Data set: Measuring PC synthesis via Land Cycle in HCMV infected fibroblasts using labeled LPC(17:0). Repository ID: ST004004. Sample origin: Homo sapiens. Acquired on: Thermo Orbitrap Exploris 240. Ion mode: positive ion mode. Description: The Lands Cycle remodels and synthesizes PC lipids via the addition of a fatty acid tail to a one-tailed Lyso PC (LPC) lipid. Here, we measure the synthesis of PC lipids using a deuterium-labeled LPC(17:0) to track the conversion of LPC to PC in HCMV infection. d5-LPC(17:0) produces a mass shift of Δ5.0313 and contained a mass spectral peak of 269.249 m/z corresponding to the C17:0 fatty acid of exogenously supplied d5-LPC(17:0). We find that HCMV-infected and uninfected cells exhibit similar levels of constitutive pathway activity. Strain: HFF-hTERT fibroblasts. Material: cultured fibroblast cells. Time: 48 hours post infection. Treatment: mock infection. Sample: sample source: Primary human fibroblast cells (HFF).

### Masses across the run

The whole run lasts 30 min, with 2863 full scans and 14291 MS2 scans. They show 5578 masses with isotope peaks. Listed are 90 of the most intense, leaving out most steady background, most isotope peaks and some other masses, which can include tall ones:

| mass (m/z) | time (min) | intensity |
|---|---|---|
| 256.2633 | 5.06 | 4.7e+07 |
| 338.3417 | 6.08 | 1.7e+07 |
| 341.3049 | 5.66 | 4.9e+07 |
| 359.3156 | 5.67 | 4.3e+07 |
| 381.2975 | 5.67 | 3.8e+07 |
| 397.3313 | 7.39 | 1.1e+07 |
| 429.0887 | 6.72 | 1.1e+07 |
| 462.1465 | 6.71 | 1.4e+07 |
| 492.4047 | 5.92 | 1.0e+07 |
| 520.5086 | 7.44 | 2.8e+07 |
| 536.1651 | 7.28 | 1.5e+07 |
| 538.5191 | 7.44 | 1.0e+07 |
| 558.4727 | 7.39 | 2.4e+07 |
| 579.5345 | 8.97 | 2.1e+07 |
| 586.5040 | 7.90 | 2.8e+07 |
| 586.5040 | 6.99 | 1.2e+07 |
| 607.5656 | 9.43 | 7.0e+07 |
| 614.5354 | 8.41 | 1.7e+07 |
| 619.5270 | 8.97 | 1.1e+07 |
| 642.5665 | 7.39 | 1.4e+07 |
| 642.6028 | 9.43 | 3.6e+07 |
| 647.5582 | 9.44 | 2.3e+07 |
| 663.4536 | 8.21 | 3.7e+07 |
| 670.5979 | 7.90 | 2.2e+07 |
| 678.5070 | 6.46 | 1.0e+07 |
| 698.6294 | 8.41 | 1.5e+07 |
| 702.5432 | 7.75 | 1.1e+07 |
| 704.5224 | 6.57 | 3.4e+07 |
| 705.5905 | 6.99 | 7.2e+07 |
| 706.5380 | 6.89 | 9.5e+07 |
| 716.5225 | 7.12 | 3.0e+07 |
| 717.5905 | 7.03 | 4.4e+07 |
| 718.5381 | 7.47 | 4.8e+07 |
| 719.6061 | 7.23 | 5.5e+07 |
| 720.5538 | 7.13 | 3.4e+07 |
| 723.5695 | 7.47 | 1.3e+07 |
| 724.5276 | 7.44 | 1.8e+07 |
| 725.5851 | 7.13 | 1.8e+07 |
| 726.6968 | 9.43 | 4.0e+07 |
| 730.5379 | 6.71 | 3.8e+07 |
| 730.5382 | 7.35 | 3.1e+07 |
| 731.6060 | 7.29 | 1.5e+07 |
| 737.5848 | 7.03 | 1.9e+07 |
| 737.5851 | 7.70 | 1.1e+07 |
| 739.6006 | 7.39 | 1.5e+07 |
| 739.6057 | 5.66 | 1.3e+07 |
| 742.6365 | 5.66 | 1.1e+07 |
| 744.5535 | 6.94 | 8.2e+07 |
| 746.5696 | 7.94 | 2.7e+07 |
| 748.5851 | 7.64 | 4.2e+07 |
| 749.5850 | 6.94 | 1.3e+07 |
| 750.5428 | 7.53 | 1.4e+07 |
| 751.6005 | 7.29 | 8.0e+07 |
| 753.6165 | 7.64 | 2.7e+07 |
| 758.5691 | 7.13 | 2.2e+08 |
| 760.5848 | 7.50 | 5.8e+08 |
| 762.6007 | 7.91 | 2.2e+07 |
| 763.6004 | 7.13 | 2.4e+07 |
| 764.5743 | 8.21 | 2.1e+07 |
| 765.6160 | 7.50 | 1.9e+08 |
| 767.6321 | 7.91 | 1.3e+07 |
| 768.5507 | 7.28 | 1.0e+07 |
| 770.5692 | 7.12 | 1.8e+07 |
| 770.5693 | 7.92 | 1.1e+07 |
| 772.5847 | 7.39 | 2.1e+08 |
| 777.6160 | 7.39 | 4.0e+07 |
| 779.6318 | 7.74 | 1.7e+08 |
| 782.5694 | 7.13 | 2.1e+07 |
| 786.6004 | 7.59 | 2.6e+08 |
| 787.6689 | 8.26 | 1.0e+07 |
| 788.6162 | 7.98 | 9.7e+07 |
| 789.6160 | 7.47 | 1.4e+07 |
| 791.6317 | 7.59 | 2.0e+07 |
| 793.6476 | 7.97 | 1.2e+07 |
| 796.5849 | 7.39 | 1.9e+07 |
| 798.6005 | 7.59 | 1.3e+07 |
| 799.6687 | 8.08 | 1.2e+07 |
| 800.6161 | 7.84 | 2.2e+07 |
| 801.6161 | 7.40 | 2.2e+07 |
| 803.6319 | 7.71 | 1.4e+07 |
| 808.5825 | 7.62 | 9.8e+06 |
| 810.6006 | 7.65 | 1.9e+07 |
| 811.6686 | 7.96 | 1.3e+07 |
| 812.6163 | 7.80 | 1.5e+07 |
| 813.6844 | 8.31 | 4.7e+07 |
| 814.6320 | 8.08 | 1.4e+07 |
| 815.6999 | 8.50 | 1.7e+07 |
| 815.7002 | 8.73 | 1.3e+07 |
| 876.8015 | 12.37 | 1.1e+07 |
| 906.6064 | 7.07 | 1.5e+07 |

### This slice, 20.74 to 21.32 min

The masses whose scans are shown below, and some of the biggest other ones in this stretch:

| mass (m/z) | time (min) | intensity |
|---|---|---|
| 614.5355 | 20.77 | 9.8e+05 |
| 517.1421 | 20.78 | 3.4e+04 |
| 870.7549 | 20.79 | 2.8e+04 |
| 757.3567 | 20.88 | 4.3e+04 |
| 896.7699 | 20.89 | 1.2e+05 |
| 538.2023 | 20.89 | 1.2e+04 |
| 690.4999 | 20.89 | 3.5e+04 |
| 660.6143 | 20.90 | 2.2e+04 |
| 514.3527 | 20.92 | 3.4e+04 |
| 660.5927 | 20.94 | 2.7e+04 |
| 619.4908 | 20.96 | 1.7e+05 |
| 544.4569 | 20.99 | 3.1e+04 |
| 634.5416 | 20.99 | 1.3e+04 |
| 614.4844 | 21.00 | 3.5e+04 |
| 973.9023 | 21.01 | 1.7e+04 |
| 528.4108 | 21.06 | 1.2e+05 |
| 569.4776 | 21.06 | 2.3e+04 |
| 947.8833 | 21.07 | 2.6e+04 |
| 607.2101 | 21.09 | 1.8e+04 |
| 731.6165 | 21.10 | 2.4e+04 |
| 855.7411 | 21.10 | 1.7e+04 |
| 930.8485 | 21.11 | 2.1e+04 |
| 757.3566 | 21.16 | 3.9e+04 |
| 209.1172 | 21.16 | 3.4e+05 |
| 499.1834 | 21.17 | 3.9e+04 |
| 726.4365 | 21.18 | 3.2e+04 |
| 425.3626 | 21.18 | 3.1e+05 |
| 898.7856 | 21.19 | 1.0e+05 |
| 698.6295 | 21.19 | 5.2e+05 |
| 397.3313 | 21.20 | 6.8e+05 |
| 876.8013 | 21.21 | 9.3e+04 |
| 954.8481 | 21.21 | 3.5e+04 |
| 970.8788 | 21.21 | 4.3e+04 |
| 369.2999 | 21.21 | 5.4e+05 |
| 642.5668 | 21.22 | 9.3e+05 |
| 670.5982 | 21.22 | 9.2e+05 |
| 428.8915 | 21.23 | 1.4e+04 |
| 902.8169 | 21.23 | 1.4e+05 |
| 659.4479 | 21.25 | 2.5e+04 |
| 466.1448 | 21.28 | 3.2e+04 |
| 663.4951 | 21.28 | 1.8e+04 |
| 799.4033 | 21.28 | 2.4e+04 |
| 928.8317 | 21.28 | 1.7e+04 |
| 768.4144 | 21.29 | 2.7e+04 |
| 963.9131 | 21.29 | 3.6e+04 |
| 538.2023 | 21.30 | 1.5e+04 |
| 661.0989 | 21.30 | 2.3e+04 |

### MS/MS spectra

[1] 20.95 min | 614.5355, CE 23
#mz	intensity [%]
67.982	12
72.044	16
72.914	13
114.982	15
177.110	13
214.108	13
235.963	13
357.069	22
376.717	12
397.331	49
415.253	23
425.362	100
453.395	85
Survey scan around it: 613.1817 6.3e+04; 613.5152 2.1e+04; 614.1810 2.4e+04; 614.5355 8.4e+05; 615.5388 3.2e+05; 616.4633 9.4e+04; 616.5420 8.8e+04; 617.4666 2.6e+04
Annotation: C36H72NO6+; most likely C36H68O6 as [M+NH4]+. No structure assigned. Likely class: Glycerolipids.
Annotated peaks:
  214.108 C10H16NO4+
  397.331 C24H45O4+
  425.362 C26H49O4+
  453.395 C28H53O4+

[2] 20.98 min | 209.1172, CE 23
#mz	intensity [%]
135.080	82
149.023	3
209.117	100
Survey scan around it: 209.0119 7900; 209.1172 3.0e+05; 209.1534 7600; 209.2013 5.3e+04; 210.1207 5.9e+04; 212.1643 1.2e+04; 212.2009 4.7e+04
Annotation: The ion is C12H17O3+.
Annotated peaks:
  135.080 C9H11O+
  209.117 C12H17O3+ (precursor)

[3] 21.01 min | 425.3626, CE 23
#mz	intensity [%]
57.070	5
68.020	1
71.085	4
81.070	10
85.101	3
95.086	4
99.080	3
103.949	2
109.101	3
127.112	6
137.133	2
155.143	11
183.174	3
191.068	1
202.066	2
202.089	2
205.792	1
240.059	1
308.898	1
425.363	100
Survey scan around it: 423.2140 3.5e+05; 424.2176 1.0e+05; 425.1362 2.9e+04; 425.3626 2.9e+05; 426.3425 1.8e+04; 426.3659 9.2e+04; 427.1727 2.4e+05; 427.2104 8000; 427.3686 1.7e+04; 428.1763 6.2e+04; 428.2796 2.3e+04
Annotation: The ion is C26H49O4+. May be an in-source fragment.
Annotated peaks:
  57.070 C4H9+
  71.085 C5H11+
  81.070 C6H9+
  85.101 C6H13+
  95.086 C7H11+
  99.080 C6H11O+
  109.101 C8H13+
  127.112 C8H15O+
  137.133 C10H17+
  155.143 C10H19O+
  183.174 C12H23O+
  425.363 C26H49O4+ (precursor)

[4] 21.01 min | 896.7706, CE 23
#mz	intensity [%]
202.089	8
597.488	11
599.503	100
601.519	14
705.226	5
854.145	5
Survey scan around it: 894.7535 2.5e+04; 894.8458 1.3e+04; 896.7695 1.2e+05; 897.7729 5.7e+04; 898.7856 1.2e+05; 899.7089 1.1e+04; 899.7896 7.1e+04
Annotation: Lipid: TG 54:6 (C57H98O6, [M+NH4]+).
Annotated peaks:
  597.488 C39H65O4+
  599.503 C39H67O4+
  601.519 C39H69O4+

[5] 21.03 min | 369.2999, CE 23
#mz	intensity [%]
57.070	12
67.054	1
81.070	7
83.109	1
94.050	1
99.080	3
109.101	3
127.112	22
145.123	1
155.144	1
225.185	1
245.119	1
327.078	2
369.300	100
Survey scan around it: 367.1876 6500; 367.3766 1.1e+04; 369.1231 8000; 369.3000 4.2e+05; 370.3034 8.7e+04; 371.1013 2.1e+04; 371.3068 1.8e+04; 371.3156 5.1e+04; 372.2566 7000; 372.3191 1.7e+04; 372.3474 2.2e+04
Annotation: The ion is C22H41O4+. Likely class: Fatty Acyls. May be an in-source fragment.
Annotated peaks:
  57.070 C4H9+
  67.054 C5H7+
  81.070 C6H9+
  99.080 C6H11O+
  109.101 C8H13+
  127.112 C8H15O+
  145.123 C8H17O2+
  225.185 C14H25O2+
  369.300 C22H41O4+ (precursor)

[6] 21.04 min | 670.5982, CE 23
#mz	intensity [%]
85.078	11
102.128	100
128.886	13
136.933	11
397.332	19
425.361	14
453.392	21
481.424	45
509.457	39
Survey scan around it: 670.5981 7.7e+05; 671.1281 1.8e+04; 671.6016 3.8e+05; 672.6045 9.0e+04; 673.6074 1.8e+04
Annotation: The ion is C40H80NO6+. Likely class: Glycerolipids.
Annotated peaks:
  397.332 C24H45O4+
  481.424 C30H57O4+
  509.457 C32H61O4+

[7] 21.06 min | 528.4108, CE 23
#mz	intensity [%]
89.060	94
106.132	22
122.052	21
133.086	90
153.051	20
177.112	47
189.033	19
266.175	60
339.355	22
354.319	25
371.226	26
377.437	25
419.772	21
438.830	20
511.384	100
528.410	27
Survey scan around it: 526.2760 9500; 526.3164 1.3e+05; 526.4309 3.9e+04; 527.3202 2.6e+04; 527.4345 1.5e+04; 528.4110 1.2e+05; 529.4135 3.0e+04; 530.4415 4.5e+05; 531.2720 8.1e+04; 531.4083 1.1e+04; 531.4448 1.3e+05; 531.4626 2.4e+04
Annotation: The ion is C26H58NO9+. Likely class: Organooxygen compounds.
Annotated peaks:
  89.060 C4H9O2+
  133.086 C6H13O3+
  177.112 C8H17O4+
  266.175 C15H24NO3+
  371.226 C16H35O9+
  511.384 C26H55O9+
  528.410 C26H58NO9+ (precursor)

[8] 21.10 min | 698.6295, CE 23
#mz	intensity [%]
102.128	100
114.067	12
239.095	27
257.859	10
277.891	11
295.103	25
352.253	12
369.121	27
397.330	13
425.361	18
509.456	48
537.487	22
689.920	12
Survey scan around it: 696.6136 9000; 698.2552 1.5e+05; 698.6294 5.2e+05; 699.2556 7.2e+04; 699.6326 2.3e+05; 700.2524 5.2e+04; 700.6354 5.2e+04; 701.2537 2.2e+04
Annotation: The ion is C42H84NO6+. Likely class: Glycerolipids.
Annotated peaks:
  509.456 C32H61O4+
  537.487 C34H65O4+

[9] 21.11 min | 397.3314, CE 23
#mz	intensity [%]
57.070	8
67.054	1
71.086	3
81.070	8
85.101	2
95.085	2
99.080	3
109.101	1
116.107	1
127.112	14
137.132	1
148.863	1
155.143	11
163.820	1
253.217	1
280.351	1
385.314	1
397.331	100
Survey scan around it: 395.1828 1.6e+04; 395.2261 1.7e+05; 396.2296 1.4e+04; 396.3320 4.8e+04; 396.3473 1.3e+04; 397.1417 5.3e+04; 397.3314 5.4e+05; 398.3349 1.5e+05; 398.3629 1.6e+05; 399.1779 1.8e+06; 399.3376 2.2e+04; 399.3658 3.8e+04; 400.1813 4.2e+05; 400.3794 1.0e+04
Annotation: The ion is C24H45O4+. Likely class: Fatty Acyls. May be an in-source fragment.
Annotated peaks:
  57.070 C4H9+
  67.054 C5H7+
  71.086 C5H11+
  81.070 C6H9+
  85.101 C6H13+
  95.085 C7H11+
  99.080 C6H11O+
  109.101 C8H13+
  127.112 C8H15O+
  137.132 C10H17+
  155.143 C10H19O+
  397.331 C24H45O4+ (precursor)

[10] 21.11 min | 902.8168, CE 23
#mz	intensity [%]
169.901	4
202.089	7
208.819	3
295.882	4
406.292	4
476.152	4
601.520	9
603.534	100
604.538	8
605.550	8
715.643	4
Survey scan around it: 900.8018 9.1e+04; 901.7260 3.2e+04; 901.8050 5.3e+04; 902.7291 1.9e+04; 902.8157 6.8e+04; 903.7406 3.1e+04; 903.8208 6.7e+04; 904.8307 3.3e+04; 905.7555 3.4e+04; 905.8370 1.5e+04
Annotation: triacylglycerol; TG 54:3; C57H104O6; [M+NH4]+.
Annotated peaks:
  601.520 C39H69O4+
  603.534 C39H71O4+
  605.550 C39H73O4+

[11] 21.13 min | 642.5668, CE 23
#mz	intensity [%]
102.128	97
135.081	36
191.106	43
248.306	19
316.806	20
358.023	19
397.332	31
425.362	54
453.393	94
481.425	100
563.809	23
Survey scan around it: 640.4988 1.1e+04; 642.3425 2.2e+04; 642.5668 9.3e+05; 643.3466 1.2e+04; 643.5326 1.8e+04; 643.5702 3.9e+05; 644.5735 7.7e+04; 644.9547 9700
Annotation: The ion is C38H76NO6+. Likely class: Glycerolipids.
Annotated peaks:
  135.081 C9H11O+
  191.106 C12H15O2+
  397.332 C24H45O4+
  425.362 C26H49O4+
  453.393 C28H53O4+
  481.425 C30H57O4+

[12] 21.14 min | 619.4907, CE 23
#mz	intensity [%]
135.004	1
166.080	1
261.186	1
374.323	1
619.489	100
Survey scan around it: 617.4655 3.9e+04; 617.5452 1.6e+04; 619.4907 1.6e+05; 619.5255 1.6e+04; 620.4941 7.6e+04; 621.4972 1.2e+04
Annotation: Ion formula probably C36H68NaO6+.
Annotated peaks:
  135.004 C5H4NaO3+
  261.186 C17H25O2+
  619.489 C36H68NaO6+ (precursor)

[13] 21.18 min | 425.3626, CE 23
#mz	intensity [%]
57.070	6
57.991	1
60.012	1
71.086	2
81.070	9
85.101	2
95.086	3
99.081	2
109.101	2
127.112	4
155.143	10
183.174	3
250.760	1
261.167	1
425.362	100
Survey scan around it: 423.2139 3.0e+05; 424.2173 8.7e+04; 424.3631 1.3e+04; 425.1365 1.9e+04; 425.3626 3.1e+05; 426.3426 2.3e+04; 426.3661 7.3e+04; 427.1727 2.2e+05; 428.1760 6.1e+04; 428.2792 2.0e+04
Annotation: The ion is C26H49O4+. May be an in-source fragment.
Annotated peaks:
  57.070 C4H9+
  71.086 C5H11+
  81.070 C6H9+
  85.101 C6H13+
  95.086 C7H11+
  99.081 C6H11O+
  109.101 C8H13+
  127.112 C8H15O+
  155.143 C10H19O+
  183.174 C12H23O+
  425.362 C26H49O4+ (precursor)

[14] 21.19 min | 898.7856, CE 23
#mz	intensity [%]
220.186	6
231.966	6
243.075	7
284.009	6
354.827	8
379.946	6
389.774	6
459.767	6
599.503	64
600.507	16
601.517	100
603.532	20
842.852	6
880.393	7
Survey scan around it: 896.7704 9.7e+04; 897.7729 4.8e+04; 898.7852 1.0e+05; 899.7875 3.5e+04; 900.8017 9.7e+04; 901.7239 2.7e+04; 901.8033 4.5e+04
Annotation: triacylglycerol; TG 54:5; C57H100O6; [M+NH4]+.
Annotated peaks:
  599.503 C39H67O4+
  601.517 C39H69O4+

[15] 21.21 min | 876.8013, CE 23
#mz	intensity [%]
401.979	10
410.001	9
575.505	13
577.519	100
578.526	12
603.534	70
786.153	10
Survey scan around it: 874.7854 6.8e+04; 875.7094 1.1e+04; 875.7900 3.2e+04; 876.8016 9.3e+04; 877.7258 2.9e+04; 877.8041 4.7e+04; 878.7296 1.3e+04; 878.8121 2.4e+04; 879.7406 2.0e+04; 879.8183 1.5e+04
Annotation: triacylglycerol; TG 52:2; C55H102O6; [M+NH4]+.
Annotated peaks:
  577.519 C37H69O4+
  603.534 C39H71O4+

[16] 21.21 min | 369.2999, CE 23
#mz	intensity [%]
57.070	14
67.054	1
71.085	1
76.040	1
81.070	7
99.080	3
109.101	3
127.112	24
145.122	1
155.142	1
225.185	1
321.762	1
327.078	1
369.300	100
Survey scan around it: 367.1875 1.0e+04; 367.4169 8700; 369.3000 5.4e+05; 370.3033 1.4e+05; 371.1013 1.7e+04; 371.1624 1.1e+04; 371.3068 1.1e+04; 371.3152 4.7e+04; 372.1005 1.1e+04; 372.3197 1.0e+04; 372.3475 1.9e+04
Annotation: The ion is C22H41O4+. Likely class: Fatty Acyls.
Annotated peaks:
  57.070 C4H9+
  67.054 C5H7+
  81.070 C6H9+
  99.080 C6H11O+
  109.101 C8H13+
  127.112 C8H15O+
  145.122 C8H17O2+
  155.142 C10H19O+
  225.185 C14H25O2+
  369.300 C22H41O4+ (precursor)

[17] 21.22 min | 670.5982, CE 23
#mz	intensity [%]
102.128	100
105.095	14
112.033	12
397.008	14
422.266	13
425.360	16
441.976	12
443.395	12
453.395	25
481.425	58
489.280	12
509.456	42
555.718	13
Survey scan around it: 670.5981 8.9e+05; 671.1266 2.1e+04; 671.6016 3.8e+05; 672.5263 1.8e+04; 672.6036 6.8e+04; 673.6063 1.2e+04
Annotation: The ion is C40H80NO6+. Likely class: Glycerolipids.
Annotated peaks:
  481.425 C30H57O4+
  509.456 C32H61O4+

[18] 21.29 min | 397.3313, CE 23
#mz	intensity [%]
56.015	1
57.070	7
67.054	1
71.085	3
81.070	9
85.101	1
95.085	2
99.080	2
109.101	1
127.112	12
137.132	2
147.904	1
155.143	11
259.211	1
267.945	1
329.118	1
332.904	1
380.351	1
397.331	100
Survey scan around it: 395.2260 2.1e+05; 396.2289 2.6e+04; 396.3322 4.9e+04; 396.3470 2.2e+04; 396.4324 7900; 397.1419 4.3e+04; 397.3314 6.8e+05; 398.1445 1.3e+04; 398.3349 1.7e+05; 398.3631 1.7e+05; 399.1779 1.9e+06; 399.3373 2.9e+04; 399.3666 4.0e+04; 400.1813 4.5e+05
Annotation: The ion is C24H45O4+. Likely class: Fatty Acyls. May be an in-source fragment.
Annotated peaks:
  57.070 C4H9+
  67.054 C5H7+
  71.085 C5H11+
  81.070 C6H9+
  85.101 C6H13+
  95.085 C7H11+
  99.080 C6H11O+
  109.101 C8H13+
  127.112 C8H15O+
  137.132 C10H17+
  155.143 C10H19O+
  397.331 C24H45O4+ (precursor)

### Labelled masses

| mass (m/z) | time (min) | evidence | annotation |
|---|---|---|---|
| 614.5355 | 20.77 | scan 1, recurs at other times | probably C36H68O6 [M+NH4]+ (perhaps background, or a peak's tail) |
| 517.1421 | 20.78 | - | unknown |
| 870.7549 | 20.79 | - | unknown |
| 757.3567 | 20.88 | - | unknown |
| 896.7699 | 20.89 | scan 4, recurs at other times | TG 54:6, C57H98O6 [M+NH4]+ (perhaps background, or a peak's tail) |
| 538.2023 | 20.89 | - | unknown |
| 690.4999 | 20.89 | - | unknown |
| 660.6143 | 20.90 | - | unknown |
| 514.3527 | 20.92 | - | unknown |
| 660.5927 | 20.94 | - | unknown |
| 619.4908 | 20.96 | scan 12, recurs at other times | tentatively C36H68NaO6+ (perhaps background, or a peak's tail) |
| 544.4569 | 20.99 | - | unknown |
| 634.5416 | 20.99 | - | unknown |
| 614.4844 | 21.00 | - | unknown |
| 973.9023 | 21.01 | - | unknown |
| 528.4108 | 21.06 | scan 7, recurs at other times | C26H58NO9+ (perhaps background, or a peak's tail) |
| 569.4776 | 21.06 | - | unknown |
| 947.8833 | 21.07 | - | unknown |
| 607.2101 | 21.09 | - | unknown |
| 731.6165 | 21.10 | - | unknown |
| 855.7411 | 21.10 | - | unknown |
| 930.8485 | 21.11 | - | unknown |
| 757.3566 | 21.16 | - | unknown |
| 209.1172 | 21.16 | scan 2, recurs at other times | C12H17O3+ (perhaps background, or a peak's tail) |
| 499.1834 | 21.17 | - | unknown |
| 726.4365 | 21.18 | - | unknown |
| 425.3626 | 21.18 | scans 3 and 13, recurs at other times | C26H49O4+ (perhaps background, or a peak's tail) |
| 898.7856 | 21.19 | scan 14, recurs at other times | TG 54:5, C57H100O6 [M+NH4]+ (perhaps background, or a peak's tail) |
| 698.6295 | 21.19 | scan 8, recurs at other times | C42H84NO6+ (perhaps background, or a peak's tail) |
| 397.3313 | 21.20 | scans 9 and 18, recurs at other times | C24H45O4+ (perhaps background, or a peak's tail) |
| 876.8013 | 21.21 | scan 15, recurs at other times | TG 52:2, C55H102O6 [M+NH4]+ (perhaps background, or a peak's tail) |
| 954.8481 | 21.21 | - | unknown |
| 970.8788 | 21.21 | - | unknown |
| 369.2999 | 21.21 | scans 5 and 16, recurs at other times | C22H41O4+ (perhaps background, or a peak's tail) |
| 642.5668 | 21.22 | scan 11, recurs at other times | C38H76NO6+ (perhaps background, or a peak's tail) |
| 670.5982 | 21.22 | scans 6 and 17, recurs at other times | C40H80NO6+ (perhaps background, or a peak's tail) |
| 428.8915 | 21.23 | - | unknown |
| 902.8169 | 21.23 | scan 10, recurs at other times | TG 54:3, C57H104O6 [M+NH4]+ (perhaps background, or a peak's tail) |
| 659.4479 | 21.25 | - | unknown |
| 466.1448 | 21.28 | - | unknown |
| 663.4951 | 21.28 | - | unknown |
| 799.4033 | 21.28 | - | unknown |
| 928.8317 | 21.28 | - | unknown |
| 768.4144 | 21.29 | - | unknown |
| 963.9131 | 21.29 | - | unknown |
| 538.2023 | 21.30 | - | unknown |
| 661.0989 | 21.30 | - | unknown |